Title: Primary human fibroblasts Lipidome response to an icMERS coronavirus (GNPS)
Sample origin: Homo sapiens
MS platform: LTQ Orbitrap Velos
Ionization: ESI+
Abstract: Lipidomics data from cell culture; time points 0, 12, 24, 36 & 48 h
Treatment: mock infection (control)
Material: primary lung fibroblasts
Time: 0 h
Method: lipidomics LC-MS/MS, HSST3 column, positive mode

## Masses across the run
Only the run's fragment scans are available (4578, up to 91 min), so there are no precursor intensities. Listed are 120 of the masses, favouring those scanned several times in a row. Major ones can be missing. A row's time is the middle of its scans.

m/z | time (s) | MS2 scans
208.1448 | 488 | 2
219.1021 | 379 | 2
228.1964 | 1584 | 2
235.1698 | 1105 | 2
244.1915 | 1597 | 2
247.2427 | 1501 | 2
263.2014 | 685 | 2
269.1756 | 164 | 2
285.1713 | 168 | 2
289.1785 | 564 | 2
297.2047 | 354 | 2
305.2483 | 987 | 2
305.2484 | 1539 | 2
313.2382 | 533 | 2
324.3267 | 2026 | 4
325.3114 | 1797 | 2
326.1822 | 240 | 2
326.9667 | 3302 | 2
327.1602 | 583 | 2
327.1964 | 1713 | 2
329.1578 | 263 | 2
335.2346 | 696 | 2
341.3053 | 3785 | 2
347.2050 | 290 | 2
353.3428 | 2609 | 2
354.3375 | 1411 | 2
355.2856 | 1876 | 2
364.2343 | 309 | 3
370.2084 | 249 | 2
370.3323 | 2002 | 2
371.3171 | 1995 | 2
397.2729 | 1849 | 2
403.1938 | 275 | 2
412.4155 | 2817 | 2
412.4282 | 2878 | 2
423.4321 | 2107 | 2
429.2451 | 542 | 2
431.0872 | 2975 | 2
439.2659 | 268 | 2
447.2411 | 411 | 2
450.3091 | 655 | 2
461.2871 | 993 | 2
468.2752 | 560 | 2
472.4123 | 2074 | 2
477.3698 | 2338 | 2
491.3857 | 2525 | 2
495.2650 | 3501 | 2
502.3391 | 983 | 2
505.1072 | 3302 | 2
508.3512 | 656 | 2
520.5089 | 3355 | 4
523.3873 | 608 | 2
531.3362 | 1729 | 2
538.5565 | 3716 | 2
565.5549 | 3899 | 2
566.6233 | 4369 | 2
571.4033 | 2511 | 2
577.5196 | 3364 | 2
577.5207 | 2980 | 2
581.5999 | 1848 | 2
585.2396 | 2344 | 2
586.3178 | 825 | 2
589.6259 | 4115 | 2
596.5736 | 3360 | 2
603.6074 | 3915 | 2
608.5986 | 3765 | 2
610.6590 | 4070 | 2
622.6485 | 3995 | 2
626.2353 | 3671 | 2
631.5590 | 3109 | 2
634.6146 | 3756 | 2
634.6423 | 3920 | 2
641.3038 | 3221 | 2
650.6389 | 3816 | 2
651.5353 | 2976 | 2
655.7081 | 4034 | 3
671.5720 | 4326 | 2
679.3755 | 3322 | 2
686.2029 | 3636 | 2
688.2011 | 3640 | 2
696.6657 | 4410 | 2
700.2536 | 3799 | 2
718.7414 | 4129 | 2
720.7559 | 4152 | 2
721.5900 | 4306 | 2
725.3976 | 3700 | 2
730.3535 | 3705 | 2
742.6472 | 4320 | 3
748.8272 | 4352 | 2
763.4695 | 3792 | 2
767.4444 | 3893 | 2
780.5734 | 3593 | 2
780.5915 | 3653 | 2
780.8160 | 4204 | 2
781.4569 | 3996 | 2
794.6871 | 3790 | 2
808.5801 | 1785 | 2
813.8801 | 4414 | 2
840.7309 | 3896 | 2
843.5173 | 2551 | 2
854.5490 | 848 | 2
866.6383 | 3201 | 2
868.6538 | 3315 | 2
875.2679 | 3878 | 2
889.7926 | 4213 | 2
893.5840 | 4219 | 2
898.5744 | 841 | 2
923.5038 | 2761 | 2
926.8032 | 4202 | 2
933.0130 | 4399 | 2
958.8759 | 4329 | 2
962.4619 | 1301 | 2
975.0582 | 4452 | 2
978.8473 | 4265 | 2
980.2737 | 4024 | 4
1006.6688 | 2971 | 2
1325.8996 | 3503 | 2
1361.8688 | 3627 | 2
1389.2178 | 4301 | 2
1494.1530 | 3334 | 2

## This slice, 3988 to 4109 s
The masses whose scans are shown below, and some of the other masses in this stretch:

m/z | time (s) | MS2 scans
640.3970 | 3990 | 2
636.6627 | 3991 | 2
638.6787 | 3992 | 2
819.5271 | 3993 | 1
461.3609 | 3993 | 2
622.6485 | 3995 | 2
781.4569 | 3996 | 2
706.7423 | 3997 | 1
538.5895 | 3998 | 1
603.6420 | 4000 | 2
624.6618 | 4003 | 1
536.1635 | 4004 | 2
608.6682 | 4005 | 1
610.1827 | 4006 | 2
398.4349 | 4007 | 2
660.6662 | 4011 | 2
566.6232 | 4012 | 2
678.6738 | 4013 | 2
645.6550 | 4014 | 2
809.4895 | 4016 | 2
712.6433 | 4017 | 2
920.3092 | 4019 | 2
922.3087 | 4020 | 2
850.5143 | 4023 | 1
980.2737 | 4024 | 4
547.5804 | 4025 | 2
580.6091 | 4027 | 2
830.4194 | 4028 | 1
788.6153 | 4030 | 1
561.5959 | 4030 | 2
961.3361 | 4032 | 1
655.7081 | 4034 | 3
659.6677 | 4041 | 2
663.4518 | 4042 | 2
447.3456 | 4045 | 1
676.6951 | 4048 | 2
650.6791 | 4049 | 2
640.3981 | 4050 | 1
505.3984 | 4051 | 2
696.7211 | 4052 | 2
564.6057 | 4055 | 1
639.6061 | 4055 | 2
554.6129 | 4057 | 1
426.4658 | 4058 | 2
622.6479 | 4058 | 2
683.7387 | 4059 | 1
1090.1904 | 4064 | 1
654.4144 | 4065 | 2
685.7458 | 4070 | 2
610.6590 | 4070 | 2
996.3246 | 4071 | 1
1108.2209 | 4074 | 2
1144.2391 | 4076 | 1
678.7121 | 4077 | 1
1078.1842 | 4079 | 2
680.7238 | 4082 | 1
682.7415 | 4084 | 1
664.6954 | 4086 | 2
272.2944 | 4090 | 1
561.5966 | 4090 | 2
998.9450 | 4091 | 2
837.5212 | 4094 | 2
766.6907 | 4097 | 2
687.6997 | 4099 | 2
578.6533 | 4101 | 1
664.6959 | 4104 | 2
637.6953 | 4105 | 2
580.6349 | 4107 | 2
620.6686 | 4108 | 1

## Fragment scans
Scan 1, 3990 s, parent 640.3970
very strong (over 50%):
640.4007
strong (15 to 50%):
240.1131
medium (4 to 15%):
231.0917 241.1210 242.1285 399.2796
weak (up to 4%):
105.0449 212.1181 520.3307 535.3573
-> Tentatively CCCCCCCCCCCCc1ccc(Nc2ccc3ccccc3c2N=Nc2cc(C)c(N=Nc3ccccc3)cc2OC)cc1 or a related isomer (C42H49N5O, [M+H]+).
Structure candidates for C42H49N5O [M+H]+, most likely first: CCCCCCCCCCCCc1ccc(Nc2ccc3ccccc3c2N=Nc2cc(C)c(N=Nc3ccccc3)cc2OC)cc1 (0.28) | something else (0.72)
Assigned peaks: 231.0917: C16H11N2+ | 240.1131: C14H14N3O+ | 241.1210: C14H15N3O+• | 242.1285: C14H16N3O+ | 399.2796: C28H35N2+ | 640.4007: precursor

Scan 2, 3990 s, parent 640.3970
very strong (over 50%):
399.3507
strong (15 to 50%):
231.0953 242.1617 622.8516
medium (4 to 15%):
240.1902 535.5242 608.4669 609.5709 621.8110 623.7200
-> Composition C42H50N5O+; not identified further. This scan alone may not settle the call.

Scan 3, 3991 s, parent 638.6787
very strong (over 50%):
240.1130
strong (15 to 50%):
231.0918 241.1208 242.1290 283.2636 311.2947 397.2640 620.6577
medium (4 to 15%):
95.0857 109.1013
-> Ion formula probably C42H88NO2+. This scan alone may not settle the call.

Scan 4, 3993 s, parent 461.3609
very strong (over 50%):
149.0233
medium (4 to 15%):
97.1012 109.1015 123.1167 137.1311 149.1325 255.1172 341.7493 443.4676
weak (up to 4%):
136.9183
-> Likely formula C29H48O4 ([M+H]+, ion C29H49O4+). Likely class: Benzene and substituted derivatives.
Structure candidates for C29H48O4 [M+H]+, most likely first: 1-O-decyl 2-O-undecyl benzene-1,2-dicarboxylate, CCCCCCCCCCCOC(=O)c1ccccc1C(=O)OCCCCCCCCCC (0.19) | 2-henicosoxycarbonylbenzoic acid, CCCCCCCCCCCCCCCCCCCCCOC(=O)c1ccccc1C(=O)O (0.07) | 1-O-decyl 2-O-(9-methyldecyl) benzene-1,2-dicarboxylate, CCCCCCCCCCOC(=O)c1ccccc1C(=O)OCCCCCCCCC(C)C (0.03) | something else (0.71)
Assigned peaks: 97.1012: C7H13+ | 109.1015: C8H13+ | 123.1167: C9H15+ | 149.0233: C8H5O3+ | 149.1325: C11H17+

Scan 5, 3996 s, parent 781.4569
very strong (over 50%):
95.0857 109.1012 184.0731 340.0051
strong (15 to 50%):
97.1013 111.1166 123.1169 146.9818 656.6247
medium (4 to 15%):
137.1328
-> Small ions: 137.1328 C10H17+, 123.1169 C9H15+, 111.1166 C8H15+, 109.1012 C8H13+, 97.1013 C7H13+, 95.0857 C7H11+.

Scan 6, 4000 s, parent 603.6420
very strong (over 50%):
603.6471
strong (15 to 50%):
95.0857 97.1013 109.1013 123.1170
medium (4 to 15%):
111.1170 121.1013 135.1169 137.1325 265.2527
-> Candidate ion formulas, none certain: C42H83O+ 0.57. Top candidate: [M+H]+ of C42H82O. Assuming C42H83O+: assigned ions: 265.2527 C18H33O+, 137.1325 C10H17+, 135.1169 C10H15+, 123.1170 C9H15+, 121.1013 C9H13+, 111.1170 C8H15+, 109.1013 C8H13+, 97.1013 C7H13+, 95.0857 C7H11+.

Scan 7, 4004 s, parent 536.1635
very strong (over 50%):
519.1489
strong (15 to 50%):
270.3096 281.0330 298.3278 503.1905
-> Reads as siloxane background ion. This scan alone may not settle the call.

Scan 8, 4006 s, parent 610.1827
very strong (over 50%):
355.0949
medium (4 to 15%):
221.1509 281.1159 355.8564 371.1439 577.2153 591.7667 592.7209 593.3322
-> Reads as siloxane background ion. This scan alone may not settle the call.

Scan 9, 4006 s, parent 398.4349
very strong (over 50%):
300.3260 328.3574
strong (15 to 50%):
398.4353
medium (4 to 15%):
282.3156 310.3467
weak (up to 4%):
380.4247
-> Ion formula probably C26H56NO+.
Assigned peaks: 282.3156: C19H40N+ | 300.3260: C19H42NO+ | 310.3467: C21H44N+ | 328.3574: C21H46NO+ | 398.4353: precursor

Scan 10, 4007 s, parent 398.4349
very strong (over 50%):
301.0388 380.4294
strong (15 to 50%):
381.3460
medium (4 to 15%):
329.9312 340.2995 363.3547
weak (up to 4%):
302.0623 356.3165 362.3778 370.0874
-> Composition C26H56NO+; not identified further. This scan alone may not settle the call. Much of the strong signal is not assigned to this ion.

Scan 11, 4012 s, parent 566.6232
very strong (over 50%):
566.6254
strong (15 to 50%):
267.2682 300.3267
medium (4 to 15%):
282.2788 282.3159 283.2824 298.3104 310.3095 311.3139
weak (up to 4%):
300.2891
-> Candidate ion formulas, none certain: C38H80NO+ 0.67. Top candidate: [M+H]+ of C38H79NO. Assuming C38H80NO+: fragment formulas: 300.3267 C19H42NO+, 298.3104 C19H40NO+, 282.3159 C19H40N+, 267.2682 C18H35O+.

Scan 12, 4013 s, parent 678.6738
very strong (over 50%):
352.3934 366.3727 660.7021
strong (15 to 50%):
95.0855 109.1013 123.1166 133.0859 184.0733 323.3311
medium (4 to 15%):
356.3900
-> Reads as inorganic or metal-containing ion. This scan alone may not settle the call.

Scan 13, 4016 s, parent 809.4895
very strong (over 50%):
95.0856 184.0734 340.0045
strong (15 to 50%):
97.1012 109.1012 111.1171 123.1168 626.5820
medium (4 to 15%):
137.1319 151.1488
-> Small ions: 151.1488 C11H19+, 123.1168 C9H15+, 111.1171 C8H15+, 109.1012 C8H13+, 97.1012 C7H13+, 95.0856 C7H11+.

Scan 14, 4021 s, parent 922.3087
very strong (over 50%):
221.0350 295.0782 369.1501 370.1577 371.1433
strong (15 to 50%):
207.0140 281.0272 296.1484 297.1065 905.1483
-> Reads as siloxane background ion. This scan alone may not settle the call.

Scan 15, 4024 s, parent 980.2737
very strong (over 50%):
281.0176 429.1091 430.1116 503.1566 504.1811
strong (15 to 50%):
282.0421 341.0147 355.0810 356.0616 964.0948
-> Reads as siloxane background ion. This scan alone may not settle the call.

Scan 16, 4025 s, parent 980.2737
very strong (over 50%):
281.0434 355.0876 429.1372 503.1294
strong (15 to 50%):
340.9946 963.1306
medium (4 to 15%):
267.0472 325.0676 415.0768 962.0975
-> Reads as siloxane background ion. This scan alone may not settle the call.

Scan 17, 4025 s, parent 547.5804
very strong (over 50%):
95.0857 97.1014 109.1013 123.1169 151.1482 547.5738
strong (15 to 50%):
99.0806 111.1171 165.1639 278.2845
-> Candidate ion formulas, none certain: C38H75O+ 0.63. Top candidate: [M+H]+ of C38H74O. Assuming C38H75O+: assigned ions: 165.1639 C12H21+, 151.1482 C11H19+, 123.1169 C9H15+, 111.1171 C8H15+, 109.1013 C8H13+, 99.0806 C6H11O+, 97.1014 C7H13+, 95.0857 C7H11+.

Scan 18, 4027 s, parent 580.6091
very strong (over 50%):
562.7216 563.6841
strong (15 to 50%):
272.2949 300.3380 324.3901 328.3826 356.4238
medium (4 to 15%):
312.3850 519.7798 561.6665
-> Reads as inorganic or metal-containing ion. This scan alone may not settle the call.

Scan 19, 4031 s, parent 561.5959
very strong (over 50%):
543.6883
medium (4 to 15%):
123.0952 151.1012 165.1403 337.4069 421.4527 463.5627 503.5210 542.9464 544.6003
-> Ion formula probably C39H77O+. Another ion of the same compound would help confirm this.

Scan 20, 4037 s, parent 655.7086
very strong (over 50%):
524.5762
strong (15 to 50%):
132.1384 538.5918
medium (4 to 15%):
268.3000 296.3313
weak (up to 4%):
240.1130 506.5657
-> Reads as inorganic or metal-containing ion.

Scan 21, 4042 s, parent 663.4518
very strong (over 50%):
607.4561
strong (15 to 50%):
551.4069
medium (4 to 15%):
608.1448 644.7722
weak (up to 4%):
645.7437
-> Composition C42H64O4P+; not identified further. This scan alone may not settle the call. Much of the strong signal is not assigned to this ion.

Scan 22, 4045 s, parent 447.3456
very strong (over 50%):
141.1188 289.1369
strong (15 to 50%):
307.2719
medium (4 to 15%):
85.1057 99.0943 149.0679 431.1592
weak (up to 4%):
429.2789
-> Ion formula probably C28H47O4+. This scan alone may not settle the call. Much of the strong signal is not assigned to this ion.

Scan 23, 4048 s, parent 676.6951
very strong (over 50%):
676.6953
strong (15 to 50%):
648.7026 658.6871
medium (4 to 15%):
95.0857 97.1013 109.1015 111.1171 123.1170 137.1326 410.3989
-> Precursor loses H2O to 658.6871, CO to 648.7026. Small ions: 137.1326 C10H17+, 123.1170 C9H15+, 111.1171 C8H15+, 109.1015 C8H13+, 97.1013 C7H13+, 95.0857 C7H11+.

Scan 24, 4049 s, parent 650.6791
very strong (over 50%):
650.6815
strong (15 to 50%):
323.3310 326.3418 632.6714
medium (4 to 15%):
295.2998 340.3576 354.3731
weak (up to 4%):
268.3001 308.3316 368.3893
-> Ion formula probably C43H88NO2+.
Assigned peaks: 268.3001: C18H38N+ | 295.2998: C20H39O+ | 308.3316: C21H42N+ | 323.3310: C22H43O+ | 326.3418: C21H44NO+ | 340.3576: C22H46NO+ | 354.3731: C23H48NO+ | 368.3893: C24H50NO+ | 632.6714: C43H86NO+ | 650.6815: precursor

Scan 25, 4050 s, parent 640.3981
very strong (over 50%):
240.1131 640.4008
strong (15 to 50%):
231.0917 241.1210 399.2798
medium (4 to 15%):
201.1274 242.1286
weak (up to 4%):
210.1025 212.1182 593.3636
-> Tentatively CCCCCCCCCCCCc1ccc(Nc2ccc3ccccc3c2N=Nc2cc(C)c(N=Nc3ccccc3)cc2OC)cc1 or a related isomer (C42H49N5O, [M+H]+). Likely class: Naphthalenes.
Structure candidates for C42H49N5O [M+H]+, most likely first: CCCCCCCCCCCCc1ccc(Nc2ccc3ccccc3c2N=Nc2cc(C)c(N=Nc3ccccc3)cc2OC)cc1 (0.30) | something else (0.70)
Assigned peaks: 201.1274: C14H17O+ | 212.1182: C13H14N3+ | 231.0917: C16H11N2+ | 240.1131: C14H14N3O+ | 241.1210: C14H15N3O+• | 242.1286: C14H16N3O+ | 399.2798: C28H35N2+ | 640.4008: precursor

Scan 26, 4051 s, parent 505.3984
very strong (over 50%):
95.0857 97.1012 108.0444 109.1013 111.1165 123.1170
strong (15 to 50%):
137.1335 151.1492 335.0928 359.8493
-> Small ions: 151.1492 C11H19+, 137.1335 C10H17+, 123.1170 C9H15+, 111.1165 C8H15+, 109.1013 C8H13+, 97.1012 C7H13+, 95.0857 C7H11+. Candidate ion formulas, none certain: C30H53N2O4+ 0.10.

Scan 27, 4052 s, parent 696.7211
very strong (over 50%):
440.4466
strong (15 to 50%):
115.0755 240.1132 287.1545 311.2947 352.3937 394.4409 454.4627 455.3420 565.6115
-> Candidate ion formulas, none certain: C45H94NO3+ 0.11.

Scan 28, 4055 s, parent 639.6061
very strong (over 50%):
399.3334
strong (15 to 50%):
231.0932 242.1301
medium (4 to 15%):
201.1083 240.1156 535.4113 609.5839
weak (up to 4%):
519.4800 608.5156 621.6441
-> Candidate ion formulas, none certain: C39H79N2O4+ 0.19.

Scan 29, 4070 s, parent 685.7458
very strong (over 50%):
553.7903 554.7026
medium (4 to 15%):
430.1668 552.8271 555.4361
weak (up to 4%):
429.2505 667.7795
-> Reads as inorganic or metal-containing ion. This scan alone may not settle the call.

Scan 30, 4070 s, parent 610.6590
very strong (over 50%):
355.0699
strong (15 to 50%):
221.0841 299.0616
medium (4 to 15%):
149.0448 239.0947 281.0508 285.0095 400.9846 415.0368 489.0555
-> Reads as siloxane background ion.

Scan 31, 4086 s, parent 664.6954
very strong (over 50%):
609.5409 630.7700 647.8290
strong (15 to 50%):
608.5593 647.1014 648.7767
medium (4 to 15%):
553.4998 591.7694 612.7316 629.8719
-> Ion formula probably C44H90NO2+. This scan alone may not settle the call. Much of the strong signal is not assigned to this ion.

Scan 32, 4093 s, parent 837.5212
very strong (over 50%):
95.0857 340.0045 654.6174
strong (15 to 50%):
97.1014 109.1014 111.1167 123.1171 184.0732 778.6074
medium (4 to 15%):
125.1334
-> Small ions: 125.1334 C9H17+, 123.1171 C9H15+, 111.1167 C8H15+, 109.1014 C8H13+, 97.1014 C7H13+, 95.0857 C7H11+.

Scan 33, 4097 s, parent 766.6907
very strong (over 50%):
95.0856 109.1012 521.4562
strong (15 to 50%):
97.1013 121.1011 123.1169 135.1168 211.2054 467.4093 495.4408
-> triacylglycerol; TG 44:1; C47H88O6; [M+NH4]+.
Assigned peaks: 95.0856: C7H11+ | 97.1013: C7H13+ | 109.1012: C8H13+ | 121.1011: C9H13+ | 123.1169: C9H15+ | 135.1168: C10H15+ | 211.2054: C14H27O+ | 467.4093: C29H55O4+ | 495.4408: C31H59O4+ | 521.4562: C33H61O4+

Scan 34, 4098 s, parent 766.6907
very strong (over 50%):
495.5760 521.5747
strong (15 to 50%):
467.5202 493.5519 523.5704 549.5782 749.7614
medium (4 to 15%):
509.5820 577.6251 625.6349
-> Composition C47H92NO6+; not identified further. This scan alone may not settle the call.

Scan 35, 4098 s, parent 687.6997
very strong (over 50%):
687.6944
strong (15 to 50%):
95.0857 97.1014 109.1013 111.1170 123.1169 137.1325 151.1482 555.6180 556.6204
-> Small ions: 151.1482 C11H19+, 137.1325 C10H17+, 123.1169 C9H15+, 111.1170 C8H15+, 109.1013 C8H13+, 97.1014 C7H13+, 95.0857 C7H11+. Candidate ion formulas, none certain: C47H91O2+ 0.41.

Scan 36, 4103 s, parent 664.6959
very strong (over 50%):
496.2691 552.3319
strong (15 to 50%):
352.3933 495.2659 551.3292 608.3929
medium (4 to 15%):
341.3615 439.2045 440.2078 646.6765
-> No annotation.

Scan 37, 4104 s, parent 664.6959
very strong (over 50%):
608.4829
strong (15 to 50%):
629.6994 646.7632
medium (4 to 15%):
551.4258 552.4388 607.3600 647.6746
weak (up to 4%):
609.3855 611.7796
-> Ion formula probably C44H90NO2+. Much of the strong signal is not assigned to this ion.

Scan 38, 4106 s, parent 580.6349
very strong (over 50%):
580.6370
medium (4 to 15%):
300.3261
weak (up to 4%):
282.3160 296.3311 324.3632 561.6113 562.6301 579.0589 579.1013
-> Likely formula C39H81NO ([M+H]+, ion C39H82NO+).
Assigned peaks: 282.3160: C19H40N+ | 296.3311: C20H42N+ | 300.3261: C19H42NO+ | 324.3632: C22H46N+ | 562.6301: C39H80N+ | 580.6370: precursor

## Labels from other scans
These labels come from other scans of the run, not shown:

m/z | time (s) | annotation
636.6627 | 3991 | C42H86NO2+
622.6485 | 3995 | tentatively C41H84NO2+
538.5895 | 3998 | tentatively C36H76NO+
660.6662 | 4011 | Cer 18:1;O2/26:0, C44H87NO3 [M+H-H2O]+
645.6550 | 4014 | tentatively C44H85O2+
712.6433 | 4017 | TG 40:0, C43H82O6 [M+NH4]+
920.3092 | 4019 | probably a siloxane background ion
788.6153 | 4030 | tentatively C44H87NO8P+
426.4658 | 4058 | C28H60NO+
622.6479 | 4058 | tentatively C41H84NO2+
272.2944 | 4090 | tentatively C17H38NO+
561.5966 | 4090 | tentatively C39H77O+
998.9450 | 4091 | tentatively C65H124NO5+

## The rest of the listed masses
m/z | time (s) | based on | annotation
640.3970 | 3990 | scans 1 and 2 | tentatively CCCCCCCCCCCCc1ccc(Nc2ccc3ccccc3c2N=Nc2cc(C)c(N=Nc3ccccc3)cc2OC)cc1 or an isomer, C42H49N5O [M+H]+, usually a lab contaminant
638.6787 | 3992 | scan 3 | tentatively C42H88NO2+
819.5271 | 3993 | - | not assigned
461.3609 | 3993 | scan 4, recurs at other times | probably C29H48O4 [M+H]+ (perhaps background, or a peak's tail)
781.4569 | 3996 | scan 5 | not assigned
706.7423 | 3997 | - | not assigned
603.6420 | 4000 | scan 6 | not assigned
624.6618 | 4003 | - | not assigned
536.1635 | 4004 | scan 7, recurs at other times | probably a siloxane background ion (perhaps background, or a peak's tail)
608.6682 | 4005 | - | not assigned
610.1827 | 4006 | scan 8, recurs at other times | probably a siloxane background ion (perhaps background, or a peak's tail)
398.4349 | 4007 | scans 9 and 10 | tentatively C26H56NO+
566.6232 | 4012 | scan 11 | not assigned
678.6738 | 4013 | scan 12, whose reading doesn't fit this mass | not assigned
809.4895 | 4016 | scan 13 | not assigned
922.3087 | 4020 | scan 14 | probably a siloxane background ion
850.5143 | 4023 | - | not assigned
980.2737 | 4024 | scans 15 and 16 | probably a siloxane background ion
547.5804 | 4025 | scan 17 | not assigned
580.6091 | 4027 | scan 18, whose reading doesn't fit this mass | not assigned
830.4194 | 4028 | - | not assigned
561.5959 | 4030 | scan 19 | tentatively C39H77O+
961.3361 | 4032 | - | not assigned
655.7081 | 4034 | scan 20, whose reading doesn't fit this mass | not assigned
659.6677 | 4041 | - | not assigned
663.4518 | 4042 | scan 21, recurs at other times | probably C42H64O4P+ (the spectrum may be mixed) (perhaps background, or a peak's tail)
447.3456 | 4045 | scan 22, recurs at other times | tentatively C28H47O4+ (the spectrum may be mixed) (perhaps background, or a peak's tail)
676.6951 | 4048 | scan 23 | not assigned
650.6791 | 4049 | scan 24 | tentatively C43H88NO2+
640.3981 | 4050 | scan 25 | tentatively CCCCCCCCCCCCc1ccc(Nc2ccc3ccccc3c2N=Nc2cc(C)c(N=Nc3ccccc3)cc2OC)cc1 or an isomer, C42H49N5O [M+H]+, usually a lab contaminant
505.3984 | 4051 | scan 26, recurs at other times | not assigned (perhaps background, or a peak's tail)
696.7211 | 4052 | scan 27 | not assigned
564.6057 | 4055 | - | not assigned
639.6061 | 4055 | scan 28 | not assigned
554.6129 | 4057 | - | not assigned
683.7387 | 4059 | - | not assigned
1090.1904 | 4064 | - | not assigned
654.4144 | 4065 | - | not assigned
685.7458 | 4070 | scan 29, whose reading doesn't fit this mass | not assigned
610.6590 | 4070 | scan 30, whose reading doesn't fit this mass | not assigned
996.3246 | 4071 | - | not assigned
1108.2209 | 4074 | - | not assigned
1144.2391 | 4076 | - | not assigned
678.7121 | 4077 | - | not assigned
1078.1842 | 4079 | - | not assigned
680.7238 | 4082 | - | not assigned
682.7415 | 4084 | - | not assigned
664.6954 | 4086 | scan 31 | tentatively C44H90NO2+ (the spectrum may be mixed)
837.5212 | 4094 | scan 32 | not assigned
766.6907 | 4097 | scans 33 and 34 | TG 44:1, C47H88O6 [M+NH4]+
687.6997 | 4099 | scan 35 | not assigned
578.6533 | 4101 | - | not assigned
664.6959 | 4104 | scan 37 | tentatively C44H90NO2+ (the spectrum may be mixed)
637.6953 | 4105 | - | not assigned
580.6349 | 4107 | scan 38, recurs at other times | probably C39H81NO [M+H]+ (perhaps background, or a peak's tail)
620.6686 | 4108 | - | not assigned